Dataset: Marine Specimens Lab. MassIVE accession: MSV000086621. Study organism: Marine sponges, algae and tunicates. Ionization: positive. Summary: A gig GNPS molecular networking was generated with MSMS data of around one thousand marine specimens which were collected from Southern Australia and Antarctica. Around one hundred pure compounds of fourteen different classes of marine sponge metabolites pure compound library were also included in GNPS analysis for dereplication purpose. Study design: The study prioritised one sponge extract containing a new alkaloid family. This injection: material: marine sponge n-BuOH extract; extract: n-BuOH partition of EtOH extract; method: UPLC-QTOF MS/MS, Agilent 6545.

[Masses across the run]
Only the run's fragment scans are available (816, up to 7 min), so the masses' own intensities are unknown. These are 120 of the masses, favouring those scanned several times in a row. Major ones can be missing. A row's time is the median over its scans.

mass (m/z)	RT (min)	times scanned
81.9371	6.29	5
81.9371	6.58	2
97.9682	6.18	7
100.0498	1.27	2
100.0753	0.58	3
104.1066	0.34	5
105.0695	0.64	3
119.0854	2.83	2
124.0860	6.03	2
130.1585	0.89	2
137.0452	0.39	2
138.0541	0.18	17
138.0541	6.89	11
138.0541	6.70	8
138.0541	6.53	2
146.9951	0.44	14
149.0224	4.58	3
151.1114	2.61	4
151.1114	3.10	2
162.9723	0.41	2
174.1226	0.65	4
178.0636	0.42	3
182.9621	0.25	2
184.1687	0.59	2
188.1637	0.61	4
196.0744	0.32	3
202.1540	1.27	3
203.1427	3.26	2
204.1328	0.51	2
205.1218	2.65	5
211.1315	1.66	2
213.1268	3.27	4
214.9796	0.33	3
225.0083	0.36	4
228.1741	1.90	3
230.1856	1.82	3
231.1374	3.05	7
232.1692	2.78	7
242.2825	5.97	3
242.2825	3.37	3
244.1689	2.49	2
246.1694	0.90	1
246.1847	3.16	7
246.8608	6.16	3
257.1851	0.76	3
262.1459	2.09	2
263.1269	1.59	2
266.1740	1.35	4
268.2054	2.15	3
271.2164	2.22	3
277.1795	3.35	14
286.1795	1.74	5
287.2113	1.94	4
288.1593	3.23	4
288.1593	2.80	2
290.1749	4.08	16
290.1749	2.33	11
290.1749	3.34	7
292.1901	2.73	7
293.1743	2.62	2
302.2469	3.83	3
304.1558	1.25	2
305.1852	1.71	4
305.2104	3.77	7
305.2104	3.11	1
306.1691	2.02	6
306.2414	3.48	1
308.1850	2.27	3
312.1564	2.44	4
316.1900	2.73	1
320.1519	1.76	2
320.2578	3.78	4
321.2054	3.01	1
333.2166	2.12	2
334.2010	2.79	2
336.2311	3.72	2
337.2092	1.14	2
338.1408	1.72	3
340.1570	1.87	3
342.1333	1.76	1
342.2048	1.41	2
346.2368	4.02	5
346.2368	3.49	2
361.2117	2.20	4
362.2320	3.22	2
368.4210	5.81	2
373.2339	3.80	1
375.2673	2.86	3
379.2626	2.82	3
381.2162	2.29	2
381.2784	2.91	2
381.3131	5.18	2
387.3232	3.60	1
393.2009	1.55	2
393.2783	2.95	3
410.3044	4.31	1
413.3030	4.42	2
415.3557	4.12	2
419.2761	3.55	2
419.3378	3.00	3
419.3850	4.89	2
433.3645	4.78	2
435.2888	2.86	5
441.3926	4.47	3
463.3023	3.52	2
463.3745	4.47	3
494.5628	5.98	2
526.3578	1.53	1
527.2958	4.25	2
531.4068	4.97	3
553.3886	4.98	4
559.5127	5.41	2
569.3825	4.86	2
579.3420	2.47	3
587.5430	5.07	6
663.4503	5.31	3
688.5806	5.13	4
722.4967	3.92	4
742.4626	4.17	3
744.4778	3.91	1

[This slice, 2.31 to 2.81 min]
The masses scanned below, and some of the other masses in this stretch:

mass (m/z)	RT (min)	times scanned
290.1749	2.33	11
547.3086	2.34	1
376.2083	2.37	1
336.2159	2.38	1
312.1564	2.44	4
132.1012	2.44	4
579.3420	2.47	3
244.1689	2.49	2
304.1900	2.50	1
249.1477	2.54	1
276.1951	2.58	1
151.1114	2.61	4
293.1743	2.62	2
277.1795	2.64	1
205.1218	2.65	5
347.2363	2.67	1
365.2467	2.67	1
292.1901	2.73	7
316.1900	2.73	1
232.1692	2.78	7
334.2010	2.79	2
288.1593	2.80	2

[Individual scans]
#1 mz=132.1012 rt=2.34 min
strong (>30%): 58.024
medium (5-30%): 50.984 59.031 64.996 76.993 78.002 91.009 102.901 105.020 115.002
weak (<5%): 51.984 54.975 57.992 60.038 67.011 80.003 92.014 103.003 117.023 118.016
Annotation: Best ion formula, uncertain: C6H14NO2+. Some main peaks are unassigned, so the spectrum may be mixed.

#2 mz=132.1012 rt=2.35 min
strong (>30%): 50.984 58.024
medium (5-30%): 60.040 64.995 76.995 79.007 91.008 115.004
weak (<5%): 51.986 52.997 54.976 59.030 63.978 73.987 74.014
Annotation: Best ion formula, uncertain: C6H14NO2+. Some main peaks are unassigned, so the spectrum may be mixed.

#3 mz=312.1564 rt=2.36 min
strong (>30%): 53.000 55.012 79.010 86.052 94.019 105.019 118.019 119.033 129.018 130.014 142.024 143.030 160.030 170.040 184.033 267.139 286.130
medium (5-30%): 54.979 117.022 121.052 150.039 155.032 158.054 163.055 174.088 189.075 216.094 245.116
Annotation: Best ion formula, uncertain: C17H23NNaO3+. Another ion of the same compound would help confirm this. Some main peaks are unassigned, so the spectrum may be mixed.

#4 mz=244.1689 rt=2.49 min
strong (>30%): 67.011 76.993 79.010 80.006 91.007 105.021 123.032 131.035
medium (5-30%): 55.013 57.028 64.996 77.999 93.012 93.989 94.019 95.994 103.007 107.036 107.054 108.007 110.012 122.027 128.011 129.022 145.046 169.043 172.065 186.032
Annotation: Best ion formula, uncertain: C16H22NO+. This scan alone may not settle the call. Some main peaks are unassigned, so the spectrum may be mixed.

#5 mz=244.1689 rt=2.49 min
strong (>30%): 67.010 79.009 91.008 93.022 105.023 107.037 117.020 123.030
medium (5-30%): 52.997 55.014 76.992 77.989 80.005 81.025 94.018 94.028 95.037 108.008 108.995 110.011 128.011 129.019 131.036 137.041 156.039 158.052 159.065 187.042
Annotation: Best ion formula, uncertain: C16H22NO+. This scan alone may not settle the call. Some main peaks are unassigned, so the spectrum may be mixed.

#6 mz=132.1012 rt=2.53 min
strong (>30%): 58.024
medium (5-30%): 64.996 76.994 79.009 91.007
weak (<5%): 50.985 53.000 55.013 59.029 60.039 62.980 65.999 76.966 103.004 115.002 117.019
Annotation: Best ion formula, uncertain: C6H14NO2+. Some main peaks are unassigned, so the spectrum may be mixed.

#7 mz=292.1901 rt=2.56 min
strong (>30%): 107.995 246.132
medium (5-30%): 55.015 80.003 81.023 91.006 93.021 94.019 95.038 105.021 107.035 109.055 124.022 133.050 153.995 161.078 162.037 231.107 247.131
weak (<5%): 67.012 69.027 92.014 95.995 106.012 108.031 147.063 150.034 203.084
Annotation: Best ion formula, uncertain: C17H26NO3+. This scan alone may not settle the call. Some main peaks are unassigned, so the spectrum may be mixed.

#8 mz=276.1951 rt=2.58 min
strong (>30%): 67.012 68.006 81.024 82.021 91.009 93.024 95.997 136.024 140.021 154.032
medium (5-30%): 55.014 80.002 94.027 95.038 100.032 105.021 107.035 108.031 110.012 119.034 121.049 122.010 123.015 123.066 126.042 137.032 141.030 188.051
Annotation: Best ion formula, uncertain: C17H26NO2+. Some main peaks are unassigned, so the spectrum may be mixed.

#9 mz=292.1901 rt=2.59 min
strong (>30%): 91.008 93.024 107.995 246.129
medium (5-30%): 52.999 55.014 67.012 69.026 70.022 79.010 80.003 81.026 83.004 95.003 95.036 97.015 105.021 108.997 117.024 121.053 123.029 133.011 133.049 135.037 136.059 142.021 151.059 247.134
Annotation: The ion is C17H26NO3+. This scan alone may not settle the call. Some main peaks are unassigned, so the spectrum may be mixed.

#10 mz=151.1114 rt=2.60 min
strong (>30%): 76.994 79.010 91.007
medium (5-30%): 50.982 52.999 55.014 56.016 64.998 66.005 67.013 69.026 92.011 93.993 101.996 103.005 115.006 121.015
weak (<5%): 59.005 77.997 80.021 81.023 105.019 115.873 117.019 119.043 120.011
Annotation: The ion is C10H15O+. This scan alone may not settle the call. Some main peaks are unassigned, so the spectrum may be mixed.

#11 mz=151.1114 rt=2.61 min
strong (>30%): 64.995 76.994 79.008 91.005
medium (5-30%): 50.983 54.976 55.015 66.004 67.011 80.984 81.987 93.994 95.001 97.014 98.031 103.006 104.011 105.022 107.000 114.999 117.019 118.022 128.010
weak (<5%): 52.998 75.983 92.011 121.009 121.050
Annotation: The ion is C10H15O+. This scan alone may not settle the call. Some main peaks are unassigned, so the spectrum may be mixed.

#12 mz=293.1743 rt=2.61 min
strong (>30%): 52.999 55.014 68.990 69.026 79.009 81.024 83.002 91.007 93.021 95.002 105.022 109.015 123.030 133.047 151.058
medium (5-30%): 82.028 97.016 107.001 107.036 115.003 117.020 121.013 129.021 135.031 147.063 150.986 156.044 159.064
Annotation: By mass alone: 115.003 C4H3O4+. No confident formula. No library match.

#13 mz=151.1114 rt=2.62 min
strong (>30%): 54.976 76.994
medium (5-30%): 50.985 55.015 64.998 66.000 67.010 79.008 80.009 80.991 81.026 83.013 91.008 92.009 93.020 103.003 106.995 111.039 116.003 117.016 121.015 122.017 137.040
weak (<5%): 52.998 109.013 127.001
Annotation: The ion is C10H15O+. This scan alone may not settle the call. Some main peaks are unassigned, so the spectrum may be mixed.

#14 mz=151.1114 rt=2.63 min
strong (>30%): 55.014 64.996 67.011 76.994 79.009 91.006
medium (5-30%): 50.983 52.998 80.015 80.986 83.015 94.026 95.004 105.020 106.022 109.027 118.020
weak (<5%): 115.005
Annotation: The ion is C10H15O+. This scan alone may not settle the call. Some main peaks are unassigned, so the spectrum may be mixed.

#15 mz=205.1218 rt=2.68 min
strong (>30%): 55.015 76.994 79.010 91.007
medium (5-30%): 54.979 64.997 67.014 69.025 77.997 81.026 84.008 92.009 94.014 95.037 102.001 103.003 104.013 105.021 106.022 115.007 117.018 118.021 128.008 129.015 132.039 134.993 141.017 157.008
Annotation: No confident formula. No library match.

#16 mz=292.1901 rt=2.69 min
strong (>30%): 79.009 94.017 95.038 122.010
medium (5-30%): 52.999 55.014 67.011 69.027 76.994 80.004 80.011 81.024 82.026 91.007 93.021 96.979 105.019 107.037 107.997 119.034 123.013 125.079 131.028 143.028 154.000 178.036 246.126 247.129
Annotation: The ion is C17H26NO3+. This scan alone may not settle the call. Some main peaks are unassigned, so the spectrum may be mixed.

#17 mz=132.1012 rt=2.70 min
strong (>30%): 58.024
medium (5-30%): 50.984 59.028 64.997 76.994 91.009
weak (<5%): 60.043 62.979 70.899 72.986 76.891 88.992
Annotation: Best ion formula, uncertain: C6H14NO2+. Some main peaks are unassigned, so the spectrum may be mixed.

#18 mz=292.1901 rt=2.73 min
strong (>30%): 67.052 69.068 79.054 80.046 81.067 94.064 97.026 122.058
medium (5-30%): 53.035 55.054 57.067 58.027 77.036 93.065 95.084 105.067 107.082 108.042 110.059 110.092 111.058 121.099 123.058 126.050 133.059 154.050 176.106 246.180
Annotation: Ion C17H26NO3+, likely [M+H]+ of C17H25NO3; structure open. Some main peaks are unassigned, so the spectrum may be mixed.

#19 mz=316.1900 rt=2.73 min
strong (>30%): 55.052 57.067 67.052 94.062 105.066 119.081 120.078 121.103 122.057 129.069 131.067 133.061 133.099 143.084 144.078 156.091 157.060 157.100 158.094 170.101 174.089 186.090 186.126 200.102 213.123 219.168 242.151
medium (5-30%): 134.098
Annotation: Best ion formula, uncertain: C19H26NO3+. Some main peaks are unassigned, so the spectrum may be mixed.

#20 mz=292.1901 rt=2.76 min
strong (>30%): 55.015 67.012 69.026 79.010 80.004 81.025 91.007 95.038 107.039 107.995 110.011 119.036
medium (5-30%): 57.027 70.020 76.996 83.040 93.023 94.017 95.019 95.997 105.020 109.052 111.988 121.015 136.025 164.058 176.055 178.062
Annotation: The ion is C17H26NO3+. This scan alone may not settle the call. Some main peaks are unassigned, so the spectrum may be mixed.

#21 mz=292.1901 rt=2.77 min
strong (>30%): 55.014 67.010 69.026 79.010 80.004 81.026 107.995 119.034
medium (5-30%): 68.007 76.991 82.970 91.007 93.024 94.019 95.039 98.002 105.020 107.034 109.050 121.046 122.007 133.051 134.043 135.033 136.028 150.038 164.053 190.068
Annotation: The ion is C17H26NO3+. This scan alone may not settle the call. Some main peaks are unassigned, so the spectrum may be mixed.

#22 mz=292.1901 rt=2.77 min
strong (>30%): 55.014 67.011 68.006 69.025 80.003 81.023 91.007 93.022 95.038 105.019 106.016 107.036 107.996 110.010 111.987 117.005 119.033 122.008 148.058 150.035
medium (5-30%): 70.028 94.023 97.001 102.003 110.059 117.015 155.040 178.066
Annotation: The ion is C17H26NO3+. This scan alone may not settle the call. Some main peaks are unassigned, so the spectrum may be mixed.

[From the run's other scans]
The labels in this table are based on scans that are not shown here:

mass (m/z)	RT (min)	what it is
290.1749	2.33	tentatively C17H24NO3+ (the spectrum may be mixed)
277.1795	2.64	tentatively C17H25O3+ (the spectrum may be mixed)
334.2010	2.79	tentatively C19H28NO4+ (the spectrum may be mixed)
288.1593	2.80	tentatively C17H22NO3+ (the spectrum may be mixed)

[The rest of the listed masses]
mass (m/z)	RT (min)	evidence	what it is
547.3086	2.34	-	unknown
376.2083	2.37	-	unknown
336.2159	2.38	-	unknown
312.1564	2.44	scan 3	tentatively C17H23NNaO3+ (the spectrum may be mixed)
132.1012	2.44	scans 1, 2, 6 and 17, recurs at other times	tentatively C6H14NO2+ (the spectrum may be mixed) (perhaps background, or a peak's tail)
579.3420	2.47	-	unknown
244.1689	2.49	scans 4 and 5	tentatively C16H22NO+ (the spectrum may be mixed)
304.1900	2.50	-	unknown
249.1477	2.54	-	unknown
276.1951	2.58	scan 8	tentatively C17H26NO2+ (the spectrum may be mixed)
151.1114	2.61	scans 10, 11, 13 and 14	probably C10H15O+ (the spectrum may be mixed)
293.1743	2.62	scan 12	unknown
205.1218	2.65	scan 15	unknown
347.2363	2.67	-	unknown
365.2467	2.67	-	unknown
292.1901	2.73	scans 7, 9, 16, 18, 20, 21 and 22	probably C17H25NO3 [M+H]+ (the spectrum may be mixed)
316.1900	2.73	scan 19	tentatively C19H26NO3+ (the spectrum may be mixed)
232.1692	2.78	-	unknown